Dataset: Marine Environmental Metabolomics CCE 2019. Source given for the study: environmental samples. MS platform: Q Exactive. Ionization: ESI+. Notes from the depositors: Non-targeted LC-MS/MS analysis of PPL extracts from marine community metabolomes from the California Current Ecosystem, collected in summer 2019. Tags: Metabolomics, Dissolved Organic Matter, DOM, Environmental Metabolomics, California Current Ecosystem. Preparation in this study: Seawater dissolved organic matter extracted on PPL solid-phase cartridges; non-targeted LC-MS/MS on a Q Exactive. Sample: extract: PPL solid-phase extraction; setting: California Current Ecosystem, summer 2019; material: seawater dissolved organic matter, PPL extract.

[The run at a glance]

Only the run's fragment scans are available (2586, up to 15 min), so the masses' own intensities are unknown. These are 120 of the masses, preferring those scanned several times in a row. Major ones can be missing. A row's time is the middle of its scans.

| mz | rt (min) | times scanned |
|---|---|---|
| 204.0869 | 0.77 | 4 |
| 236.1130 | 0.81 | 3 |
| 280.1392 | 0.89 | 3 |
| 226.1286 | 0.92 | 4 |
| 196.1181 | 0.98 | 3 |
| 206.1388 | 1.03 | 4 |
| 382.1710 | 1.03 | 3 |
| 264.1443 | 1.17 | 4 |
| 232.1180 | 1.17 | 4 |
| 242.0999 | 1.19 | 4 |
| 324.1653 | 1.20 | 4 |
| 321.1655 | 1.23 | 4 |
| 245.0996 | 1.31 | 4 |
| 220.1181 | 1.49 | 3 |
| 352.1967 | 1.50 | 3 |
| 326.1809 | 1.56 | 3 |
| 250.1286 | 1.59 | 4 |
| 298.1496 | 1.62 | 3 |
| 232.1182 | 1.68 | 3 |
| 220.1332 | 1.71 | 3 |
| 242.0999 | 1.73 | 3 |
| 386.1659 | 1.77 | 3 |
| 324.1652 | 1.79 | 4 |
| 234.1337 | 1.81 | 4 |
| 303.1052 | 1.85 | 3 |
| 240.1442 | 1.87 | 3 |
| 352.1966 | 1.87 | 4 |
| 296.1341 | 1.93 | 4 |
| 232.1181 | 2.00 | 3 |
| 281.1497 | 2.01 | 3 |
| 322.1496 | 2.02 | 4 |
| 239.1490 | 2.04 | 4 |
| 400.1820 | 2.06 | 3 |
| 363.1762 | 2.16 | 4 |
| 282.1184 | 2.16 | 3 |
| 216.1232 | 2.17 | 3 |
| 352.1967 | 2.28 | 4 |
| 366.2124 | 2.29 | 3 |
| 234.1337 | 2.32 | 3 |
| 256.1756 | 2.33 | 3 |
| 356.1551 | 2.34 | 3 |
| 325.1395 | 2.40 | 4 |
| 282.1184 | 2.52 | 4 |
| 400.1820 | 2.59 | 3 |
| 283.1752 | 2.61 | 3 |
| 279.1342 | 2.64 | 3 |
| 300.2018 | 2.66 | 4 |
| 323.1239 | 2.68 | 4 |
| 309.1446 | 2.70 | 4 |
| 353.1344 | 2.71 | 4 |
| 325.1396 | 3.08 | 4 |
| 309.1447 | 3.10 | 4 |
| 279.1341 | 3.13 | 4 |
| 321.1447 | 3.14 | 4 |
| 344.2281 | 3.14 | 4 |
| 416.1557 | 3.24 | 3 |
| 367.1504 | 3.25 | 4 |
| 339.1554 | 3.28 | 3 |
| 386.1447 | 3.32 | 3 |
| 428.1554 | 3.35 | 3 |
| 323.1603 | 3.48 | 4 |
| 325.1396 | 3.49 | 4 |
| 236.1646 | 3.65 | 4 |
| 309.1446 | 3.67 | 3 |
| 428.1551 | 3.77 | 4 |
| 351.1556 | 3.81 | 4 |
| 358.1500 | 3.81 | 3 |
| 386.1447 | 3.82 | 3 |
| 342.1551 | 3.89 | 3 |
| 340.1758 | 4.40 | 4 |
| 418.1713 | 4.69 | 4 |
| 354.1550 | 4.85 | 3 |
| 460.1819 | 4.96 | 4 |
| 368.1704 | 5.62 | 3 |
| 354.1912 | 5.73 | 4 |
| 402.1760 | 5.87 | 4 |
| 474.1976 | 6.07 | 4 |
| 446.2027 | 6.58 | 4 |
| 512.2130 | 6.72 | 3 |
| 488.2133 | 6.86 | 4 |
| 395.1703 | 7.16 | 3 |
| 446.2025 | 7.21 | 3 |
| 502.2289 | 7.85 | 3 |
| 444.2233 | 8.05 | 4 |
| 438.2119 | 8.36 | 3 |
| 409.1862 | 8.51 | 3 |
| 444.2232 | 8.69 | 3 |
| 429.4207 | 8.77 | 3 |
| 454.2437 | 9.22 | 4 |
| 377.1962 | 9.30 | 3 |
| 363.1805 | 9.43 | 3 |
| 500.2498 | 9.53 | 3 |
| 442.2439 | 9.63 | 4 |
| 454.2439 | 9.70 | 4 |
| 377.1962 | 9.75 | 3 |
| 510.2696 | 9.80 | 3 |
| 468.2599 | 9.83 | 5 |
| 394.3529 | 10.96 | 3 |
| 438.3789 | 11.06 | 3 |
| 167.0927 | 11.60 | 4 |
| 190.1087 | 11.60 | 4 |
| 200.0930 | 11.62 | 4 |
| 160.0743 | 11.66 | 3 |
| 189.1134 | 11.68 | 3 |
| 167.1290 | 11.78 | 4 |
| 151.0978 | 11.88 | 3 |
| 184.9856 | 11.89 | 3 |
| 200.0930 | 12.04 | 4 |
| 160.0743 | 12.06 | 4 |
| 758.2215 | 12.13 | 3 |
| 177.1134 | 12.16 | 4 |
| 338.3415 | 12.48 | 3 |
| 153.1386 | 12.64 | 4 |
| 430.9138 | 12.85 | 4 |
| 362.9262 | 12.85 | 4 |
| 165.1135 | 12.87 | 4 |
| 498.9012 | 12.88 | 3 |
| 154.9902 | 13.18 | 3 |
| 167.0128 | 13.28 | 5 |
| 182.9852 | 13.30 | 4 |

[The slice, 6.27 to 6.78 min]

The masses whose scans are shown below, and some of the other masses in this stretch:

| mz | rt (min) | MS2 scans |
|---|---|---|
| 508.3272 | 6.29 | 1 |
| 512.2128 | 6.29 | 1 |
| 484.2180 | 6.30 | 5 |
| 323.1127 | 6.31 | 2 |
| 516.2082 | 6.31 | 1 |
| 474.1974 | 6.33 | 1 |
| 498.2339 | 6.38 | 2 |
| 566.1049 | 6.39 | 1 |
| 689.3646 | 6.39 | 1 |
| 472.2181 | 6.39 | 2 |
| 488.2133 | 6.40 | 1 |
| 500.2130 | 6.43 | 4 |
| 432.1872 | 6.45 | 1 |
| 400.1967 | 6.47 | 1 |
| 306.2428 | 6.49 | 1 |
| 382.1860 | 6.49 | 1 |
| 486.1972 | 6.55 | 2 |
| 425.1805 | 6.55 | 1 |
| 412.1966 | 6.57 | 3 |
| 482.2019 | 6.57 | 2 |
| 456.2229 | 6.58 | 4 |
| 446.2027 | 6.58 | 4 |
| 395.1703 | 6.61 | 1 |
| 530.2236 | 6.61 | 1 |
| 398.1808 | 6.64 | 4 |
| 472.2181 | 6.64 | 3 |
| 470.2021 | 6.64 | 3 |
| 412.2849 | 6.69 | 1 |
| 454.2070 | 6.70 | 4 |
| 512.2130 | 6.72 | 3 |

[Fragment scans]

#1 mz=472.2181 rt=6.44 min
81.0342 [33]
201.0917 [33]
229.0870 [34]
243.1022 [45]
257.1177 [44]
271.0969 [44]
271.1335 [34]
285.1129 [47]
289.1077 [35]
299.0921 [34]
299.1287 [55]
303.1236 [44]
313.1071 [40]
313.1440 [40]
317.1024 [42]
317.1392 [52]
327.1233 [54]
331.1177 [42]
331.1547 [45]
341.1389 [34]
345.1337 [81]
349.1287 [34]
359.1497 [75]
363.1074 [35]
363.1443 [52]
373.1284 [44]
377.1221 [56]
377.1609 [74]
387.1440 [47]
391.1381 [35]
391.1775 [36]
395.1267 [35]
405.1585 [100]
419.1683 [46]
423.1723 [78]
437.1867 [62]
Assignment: Likely formula C22H30O10 ([M+NH4]+, ion C22H34NO10+).

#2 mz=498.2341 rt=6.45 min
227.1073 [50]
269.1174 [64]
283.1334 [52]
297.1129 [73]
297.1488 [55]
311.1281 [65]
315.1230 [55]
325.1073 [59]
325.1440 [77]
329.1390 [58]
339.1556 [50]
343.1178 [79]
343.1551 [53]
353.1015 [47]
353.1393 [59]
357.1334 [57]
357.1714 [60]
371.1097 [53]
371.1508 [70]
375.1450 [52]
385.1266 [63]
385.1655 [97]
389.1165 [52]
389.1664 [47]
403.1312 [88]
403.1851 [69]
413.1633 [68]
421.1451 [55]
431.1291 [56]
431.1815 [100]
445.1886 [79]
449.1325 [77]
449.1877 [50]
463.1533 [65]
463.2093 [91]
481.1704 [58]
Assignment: Tentative composition C24H36NO10+. Much of the strong signal is not assigned to this ion.

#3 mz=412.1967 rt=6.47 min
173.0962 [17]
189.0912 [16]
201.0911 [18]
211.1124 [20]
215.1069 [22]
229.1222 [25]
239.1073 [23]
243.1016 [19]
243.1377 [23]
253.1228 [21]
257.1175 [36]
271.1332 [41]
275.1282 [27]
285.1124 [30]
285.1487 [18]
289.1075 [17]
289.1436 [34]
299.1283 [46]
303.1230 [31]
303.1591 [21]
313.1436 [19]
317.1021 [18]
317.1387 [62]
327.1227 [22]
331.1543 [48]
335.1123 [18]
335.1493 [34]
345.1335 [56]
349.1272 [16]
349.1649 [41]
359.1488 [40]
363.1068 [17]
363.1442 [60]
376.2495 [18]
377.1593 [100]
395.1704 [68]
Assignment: Likely formula C20H26O8 ([M+NH4]+, ion C20H30NO8+). (p = 0.97).
Peak assignments: m/z 395.1704 C20H27O8+ | m/z 363.1442 C19H23O7+ | m/z 359.1488 C20H23O6+ | m/z 349.1649 C19H25O6+ | m/z 345.1335 C19H21O6+ | m/z 335.1493 C18H23O6+ | m/z 331.1543 C19H23O5+ | m/z 327.1227 C19H19O5+ | m/z 317.1387 C18H21O5+ | m/z 317.1021 C17H17O6+ | m/z 313.1436 C19H21O4+ | m/z 303.1591 C18H23O4+ | m/z 303.1230 C17H19O5+ | m/z 299.1283 C18H19O4+ | m/z 289.1436 C17H21O4+ | m/z 285.1487 C18H21O3+ | m/z 285.1124 C17H17O4+ | m/z 275.1282 C16H19O4+ | m/z 271.1332 C17H19O3+ | m/z 253.1228 C17H17O2+ | m/z 229.1222 C15H17O2+ | m/z 215.1069 C14H15O2+ | m/z 211.1124 C15H15O+ | m/z 201.0911 C13H13O2+ | m/z 189.0912 C12H13O2+ | m/z 173.0962 C12H13O+

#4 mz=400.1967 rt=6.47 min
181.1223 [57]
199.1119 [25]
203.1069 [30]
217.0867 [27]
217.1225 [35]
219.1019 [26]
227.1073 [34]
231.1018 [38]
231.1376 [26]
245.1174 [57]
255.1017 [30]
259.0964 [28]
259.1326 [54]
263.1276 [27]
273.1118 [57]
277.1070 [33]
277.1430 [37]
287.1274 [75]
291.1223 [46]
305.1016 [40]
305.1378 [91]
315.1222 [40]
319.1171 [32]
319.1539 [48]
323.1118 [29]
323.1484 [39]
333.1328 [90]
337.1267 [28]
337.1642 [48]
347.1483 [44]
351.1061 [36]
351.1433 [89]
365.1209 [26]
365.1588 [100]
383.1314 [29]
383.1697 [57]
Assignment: Likely formula C19H26O8 ([M+NH4]+, ion C19H30NO8+).

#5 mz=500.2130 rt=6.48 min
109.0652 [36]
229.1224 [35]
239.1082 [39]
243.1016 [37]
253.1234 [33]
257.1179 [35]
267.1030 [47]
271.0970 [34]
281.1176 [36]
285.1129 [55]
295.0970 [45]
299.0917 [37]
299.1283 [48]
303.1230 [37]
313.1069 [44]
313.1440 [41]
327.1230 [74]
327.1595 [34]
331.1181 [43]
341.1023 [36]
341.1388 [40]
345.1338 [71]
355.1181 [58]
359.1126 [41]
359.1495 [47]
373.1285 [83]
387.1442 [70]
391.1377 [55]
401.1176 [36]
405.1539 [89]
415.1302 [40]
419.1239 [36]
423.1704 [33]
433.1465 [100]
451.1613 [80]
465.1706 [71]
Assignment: Likely formula C23H30O11 ([M+NH4]+, ion C23H34NO11+).

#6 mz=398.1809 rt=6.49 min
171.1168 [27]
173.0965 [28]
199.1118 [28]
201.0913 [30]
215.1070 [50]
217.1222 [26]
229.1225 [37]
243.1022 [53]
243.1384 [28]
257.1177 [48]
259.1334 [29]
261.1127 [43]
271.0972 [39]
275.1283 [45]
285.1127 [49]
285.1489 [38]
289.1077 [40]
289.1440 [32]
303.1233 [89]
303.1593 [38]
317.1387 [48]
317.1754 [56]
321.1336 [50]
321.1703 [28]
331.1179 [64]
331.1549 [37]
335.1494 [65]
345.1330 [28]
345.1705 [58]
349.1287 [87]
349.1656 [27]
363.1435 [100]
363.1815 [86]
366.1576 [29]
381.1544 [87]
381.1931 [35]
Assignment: Likely formula C19H24O8 ([M+NH4]+, ion C19H28NO8+). (p = 0.99).
Peak assignments: m/z 381.1544 C19H25O8+ | m/z 349.1287 C18H21O7+ | m/z 335.1494 C18H23O6+ | m/z 331.1179 C18H19O6+ | m/z 321.1703 C18H25O5+ | m/z 321.1336 C17H21O6+ | m/z 317.1387 C18H21O5+ | m/z 303.1593 C18H23O4+ | m/z 303.1233 C17H19O5+ | m/z 289.1440 C17H21O4+ | m/z 289.1077 C16H17O5+ | m/z 285.1489 C18H21O3+ | m/z 285.1127 C17H17O4+ | m/z 275.1283 C16H19O4+ | m/z 271.0972 C16H15O4+ | m/z 261.1127 C15H17O4+ | m/z 259.1334 C16H19O3+ | m/z 257.1177 C16H17O3+ | m/z 243.1384 C16H19O2+ | m/z 229.1225 C15H17O2+ | m/z 217.1222 C14H17O2+ | m/z 215.1070 C14H15O2+ | m/z 201.0913 C13H13O2+ | m/z 199.1118 C14H15O+ | m/z 173.0965 C12H13O+ | m/z 171.1168 C13H15+

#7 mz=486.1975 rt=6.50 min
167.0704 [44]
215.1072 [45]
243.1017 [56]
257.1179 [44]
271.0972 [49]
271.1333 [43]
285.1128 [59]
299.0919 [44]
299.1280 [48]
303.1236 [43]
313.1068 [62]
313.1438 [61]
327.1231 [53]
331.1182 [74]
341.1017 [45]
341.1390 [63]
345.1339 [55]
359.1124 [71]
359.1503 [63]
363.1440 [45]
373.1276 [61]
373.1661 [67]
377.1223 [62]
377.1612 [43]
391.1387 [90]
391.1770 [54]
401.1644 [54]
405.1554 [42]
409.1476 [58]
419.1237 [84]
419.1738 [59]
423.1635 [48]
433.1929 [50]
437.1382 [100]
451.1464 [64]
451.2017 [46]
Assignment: Tentative composition C22H32NO11+. (p = 0.76).
Peak assignments: m/z 405.1554 C21H25O8+ | m/z 391.1770 C21H27O7+ | m/z 391.1387 C20H23O8+ | m/z 377.1612 C20H25O7+ | m/z 373.1661 C21H25O6+ | m/z 363.1440 C19H23O7+ | m/z 359.1503 C20H23O6+ | m/z 359.1124 C19H19O7+ | m/z 345.1339 C19H21O6+ | m/z 341.1390 C20H21O5+ | m/z 327.1231 C19H19O5+ | m/z 313.1438 C19H21O4+ | m/z 303.1236 C17H19O5+ | m/z 271.1333 C17H19O3+ | m/z 257.1179 C16H17O3+ | m/z 243.1017 C15H15O3+ | m/z 215.1072 C14H15O2+ | m/z 167.0704 C9H11O3+

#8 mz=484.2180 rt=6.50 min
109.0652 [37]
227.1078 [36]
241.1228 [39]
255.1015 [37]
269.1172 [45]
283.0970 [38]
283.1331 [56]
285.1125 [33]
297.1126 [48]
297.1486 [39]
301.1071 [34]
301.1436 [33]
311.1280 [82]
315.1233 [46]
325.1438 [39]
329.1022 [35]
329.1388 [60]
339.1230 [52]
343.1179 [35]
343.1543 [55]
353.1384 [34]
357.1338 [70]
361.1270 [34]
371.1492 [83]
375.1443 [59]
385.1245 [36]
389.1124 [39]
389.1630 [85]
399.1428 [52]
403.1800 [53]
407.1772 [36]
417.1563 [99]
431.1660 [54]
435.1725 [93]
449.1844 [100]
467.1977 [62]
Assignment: Likely formula C23H30O10 ([M+NH4]+, ion C23H34NO10+).

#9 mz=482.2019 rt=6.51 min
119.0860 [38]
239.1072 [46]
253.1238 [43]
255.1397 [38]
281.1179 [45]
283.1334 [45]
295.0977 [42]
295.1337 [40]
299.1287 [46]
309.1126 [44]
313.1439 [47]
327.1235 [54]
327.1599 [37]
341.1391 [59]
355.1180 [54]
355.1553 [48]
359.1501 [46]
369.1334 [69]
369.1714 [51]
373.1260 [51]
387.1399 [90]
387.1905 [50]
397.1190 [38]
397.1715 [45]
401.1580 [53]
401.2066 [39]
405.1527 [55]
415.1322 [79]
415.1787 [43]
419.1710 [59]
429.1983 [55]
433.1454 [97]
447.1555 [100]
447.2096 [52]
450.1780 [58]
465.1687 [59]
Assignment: Composition C23H32NO10+; not identified further.

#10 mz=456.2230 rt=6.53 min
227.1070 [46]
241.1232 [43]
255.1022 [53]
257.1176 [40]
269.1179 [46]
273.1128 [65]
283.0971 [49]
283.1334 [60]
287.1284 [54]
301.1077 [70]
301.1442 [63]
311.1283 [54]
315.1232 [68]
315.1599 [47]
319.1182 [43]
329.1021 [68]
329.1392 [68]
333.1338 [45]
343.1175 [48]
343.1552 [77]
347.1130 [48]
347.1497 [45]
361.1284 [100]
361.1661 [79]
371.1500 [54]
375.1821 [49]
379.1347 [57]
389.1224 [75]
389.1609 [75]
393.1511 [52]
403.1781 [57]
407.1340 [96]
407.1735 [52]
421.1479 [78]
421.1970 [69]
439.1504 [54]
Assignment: Likely formula C22H30O9 ([M+NH4]+, ion C22H34NO9+). Much of the strong signal is not assigned to this ion.

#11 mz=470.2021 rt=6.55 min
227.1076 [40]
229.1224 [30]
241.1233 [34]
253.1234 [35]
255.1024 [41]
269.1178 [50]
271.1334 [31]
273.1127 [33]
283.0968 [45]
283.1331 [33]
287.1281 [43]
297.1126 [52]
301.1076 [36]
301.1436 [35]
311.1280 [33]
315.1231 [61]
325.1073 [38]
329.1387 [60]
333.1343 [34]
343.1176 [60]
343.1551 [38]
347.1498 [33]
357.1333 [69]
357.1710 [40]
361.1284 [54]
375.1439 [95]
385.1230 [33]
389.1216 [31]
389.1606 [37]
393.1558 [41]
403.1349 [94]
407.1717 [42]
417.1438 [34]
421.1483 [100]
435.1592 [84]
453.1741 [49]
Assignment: Likely formula C22H28O10 ([M+NH4]+, ion C22H32NO10+). (p = 0.96).
Peak assignments: m/z 407.1717 C21H27O8+ | m/z 393.1558 C20H25O8+ | m/z 389.1606 C21H25O7+ | m/z 375.1439 C20H23O7+ | m/z 361.1284 C19H21O7+ | m/z 357.1710 C21H25O5+ | m/z 357.1333 C20H21O6+ | m/z 347.1498 C19H23O6+ | m/z 343.1551 C20H23O5+ | m/z 343.1176 C19H19O6+ | m/z 333.1343 C18H21O6+ | m/z 329.1387 C19H21O5+ | m/z 325.1073 C19H17O5+ | m/z 311.1280 C19H19O4+ | m/z 301.1436 C18H21O4+ | m/z 287.1281 C17H19O4+ | m/z 273.1127 C16H17O4+ | m/z 271.1334 C17H19O3+ | m/z 255.1024 C16H15O3+ | m/z 253.1234 C17H17O2+ | m/z 241.1233 C16H17O2+ | m/z 229.1224 C15H17O2+ | m/z 227.1076 C15H15O2+

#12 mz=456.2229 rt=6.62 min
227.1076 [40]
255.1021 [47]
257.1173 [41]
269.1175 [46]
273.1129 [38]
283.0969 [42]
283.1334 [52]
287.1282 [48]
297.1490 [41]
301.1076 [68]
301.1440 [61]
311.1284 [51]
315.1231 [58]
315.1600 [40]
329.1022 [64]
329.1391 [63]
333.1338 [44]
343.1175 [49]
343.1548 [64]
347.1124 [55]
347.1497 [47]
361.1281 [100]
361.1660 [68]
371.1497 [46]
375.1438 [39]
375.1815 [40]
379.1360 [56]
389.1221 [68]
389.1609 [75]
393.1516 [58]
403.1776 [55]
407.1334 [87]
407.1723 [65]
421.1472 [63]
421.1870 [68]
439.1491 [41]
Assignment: Likely formula C22H30O9 ([M+NH4]+, ion C22H34NO9+).

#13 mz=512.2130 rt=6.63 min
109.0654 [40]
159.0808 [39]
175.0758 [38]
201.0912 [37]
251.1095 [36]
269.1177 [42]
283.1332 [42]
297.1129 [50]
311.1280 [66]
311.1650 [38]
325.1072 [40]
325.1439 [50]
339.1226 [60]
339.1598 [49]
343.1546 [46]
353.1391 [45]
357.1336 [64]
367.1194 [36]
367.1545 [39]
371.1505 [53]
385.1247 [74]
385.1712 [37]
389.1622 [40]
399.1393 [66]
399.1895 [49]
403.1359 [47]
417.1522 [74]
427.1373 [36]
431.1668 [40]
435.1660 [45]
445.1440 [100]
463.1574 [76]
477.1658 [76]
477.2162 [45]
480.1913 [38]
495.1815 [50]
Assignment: Tentative composition C24H34NO11+. This scan alone may not settle the call.

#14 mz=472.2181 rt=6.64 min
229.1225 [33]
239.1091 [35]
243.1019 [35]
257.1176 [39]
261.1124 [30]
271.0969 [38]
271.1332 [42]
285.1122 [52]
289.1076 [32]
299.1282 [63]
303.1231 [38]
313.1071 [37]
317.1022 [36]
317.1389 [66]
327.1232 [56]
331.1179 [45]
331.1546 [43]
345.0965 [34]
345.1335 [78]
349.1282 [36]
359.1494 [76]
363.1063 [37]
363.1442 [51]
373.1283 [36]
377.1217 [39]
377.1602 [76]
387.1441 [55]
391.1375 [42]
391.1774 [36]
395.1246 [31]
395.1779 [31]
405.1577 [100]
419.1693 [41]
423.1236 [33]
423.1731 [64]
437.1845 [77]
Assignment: Likely formula C22H30O10 ([M+NH4]+, ion C22H34NO10+).

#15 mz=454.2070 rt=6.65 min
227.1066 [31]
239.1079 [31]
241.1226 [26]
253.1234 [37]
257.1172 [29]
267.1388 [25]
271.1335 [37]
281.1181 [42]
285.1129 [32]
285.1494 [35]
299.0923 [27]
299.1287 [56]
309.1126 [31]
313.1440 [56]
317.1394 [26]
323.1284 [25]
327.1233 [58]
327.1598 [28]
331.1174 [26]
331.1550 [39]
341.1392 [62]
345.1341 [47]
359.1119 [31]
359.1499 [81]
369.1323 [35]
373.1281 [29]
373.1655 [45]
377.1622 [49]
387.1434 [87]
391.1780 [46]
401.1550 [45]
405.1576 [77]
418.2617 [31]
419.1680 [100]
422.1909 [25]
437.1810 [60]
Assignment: Likely formula C22H28O9 ([M+NH4]+, ion C22H32NO9+). (p = 0.98).
Peak assignments: m/z 437.1810 C22H29O9+ | m/z 377.1622 C20H25O7+ | m/z 373.1655 C21H25O6+ | m/z 373.1281 C20H21O7+ | m/z 359.1499 C20H23O6+ | m/z 345.1341 C19H21O6+ | m/z 341.1392 C20H21O5+ | m/z 331.1550 C19H23O5+ | m/z 327.1598 C20H23O4+ | m/z 327.1233 C19H19O5+ | m/z 323.1284 C20H19O4+ | m/z 317.1394 C18H21O5+ | m/z 313.1440 C19H21O4+ | m/z 309.1126 C19H17O4+ | m/z 285.1494 C18H21O3+ | m/z 271.1335 C17H19O3+ | m/z 257.1172 C16H17O3+ | m/z 241.1226 C16H17O2+ | m/z 239.1079 C16H15O2+ | m/z 227.1066 C15H15O2+

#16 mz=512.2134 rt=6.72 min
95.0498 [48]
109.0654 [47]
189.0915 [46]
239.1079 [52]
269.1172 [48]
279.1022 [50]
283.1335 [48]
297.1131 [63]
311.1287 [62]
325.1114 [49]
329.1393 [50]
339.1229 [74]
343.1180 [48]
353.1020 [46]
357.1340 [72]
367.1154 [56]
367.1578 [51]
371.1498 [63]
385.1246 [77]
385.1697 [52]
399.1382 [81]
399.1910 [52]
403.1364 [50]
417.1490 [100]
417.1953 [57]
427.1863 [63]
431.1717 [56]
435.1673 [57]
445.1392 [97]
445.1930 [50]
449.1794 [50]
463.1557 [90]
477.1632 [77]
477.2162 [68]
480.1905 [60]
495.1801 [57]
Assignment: Tentative composition C24H34NO11+. This scan alone may not settle the call.

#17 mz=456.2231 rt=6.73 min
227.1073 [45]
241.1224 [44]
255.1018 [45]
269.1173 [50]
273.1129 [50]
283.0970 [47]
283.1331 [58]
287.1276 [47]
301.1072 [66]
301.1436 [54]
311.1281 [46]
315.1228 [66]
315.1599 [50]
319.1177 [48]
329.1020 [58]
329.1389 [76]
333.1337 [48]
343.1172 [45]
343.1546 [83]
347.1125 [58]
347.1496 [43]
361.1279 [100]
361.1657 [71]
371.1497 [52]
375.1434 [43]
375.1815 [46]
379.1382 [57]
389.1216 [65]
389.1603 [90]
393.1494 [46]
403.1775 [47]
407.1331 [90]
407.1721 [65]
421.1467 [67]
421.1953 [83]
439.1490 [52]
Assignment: Likely formula C22H30O9 ([M+NH4]+, ion C22H34NO9+). Much of the strong signal is not assigned to this ion.

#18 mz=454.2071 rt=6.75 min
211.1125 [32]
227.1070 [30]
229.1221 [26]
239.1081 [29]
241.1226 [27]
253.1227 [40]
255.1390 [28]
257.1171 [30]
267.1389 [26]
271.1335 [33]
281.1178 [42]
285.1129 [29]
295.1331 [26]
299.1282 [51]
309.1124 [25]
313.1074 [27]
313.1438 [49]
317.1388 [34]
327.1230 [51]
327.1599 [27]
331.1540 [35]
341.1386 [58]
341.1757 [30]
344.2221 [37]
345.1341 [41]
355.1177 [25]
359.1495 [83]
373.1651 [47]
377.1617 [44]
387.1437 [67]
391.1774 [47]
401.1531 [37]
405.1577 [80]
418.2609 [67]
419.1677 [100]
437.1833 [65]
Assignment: Composition C22H32NO9+; not identified further. (p = 1.00).
Peak assignments: m/z 437.1833 C22H29O9+ | m/z 391.1774 C21H27O7+ | m/z 387.1437 C21H23O7+ | m/z 377.1617 C20H25O7+ | m/z 373.1651 C21H25O6+ | m/z 359.1495 C20H23O6+ | m/z 355.1177 C20H19O6+ | m/z 345.1341 C19H21O6+ | m/z 341.1757 C21H25O4+ | m/z 341.1386 C20H21O5+ | m/z 331.1540 C19H23O5+ | m/z 327.1599 C20H23O4+ | m/z 327.1230 C19H19O5+ | m/z 317.1388 C18H21O5+ | m/z 313.1438 C19H21O4+ | m/z 309.1124 C19H17O4+ | m/z 295.1331 C19H19O3+ | m/z 271.1335 C17H19O3+ | m/z 257.1171 C16H17O3+ | m/z 255.1390 C17H19O2+ | m/z 241.1226 C16H17O2+ | m/z 239.1081 C16H15O2+ | m/z 229.1221 C15H17O2+ | m/z 227.1070 C15H15O2+ | m/z 211.1125 C15H15O+

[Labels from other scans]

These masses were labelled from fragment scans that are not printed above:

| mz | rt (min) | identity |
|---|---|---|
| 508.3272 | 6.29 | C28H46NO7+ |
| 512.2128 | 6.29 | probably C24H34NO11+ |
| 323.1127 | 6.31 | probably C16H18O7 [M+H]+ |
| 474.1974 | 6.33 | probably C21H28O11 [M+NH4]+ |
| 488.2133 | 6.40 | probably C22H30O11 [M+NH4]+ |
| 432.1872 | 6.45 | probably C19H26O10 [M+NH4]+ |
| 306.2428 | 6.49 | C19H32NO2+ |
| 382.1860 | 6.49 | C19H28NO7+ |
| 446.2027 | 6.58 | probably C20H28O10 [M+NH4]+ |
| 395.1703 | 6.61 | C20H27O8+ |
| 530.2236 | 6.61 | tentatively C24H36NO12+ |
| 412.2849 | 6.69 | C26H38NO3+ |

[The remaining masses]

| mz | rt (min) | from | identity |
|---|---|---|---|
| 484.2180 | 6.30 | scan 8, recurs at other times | probably C23H30O10 [M+NH4]+ (perhaps background, or a peak's tail) |
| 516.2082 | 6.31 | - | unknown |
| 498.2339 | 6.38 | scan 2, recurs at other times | tentatively C24H36NO10+ (the spectrum may be mixed) (perhaps background, or a peak's tail) |
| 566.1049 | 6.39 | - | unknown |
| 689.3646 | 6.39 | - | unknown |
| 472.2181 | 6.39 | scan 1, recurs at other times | probably C22H30O10 [M+NH4]+ (perhaps background, or a peak's tail) |
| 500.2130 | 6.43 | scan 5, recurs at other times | probably C23H30O11 [M+NH4]+ (perhaps background, or a peak's tail) |
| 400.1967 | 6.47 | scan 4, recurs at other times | probably C19H26O8 [M+NH4]+ (perhaps background, or a peak's tail) |
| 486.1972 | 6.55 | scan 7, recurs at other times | tentatively C22H32NO11+ (perhaps background, or a peak's tail) |
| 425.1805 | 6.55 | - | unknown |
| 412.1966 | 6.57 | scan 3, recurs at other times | probably C20H26O8 [M+NH4]+ (perhaps background, or a peak's tail) |
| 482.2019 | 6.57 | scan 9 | probably C23H32NO10+ |
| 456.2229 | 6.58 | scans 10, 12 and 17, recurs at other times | probably C22H30O9 [M+NH4]+ (the spectrum may be mixed) (perhaps background, or a peak's tail) |
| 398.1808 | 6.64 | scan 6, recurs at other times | probably C19H24O8 [M+NH4]+ (perhaps background, or a peak's tail) |
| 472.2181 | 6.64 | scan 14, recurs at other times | probably C22H30O10 [M+NH4]+ (perhaps background, or a peak's tail) |
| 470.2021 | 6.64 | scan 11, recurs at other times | probably C22H28O10 [M+NH4]+ (perhaps background, or a peak's tail) |
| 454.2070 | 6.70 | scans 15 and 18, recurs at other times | probably C22H28O9 [M+NH4]+ (perhaps background, or a peak's tail) |
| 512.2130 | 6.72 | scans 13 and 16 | tentatively C24H34NO11+ |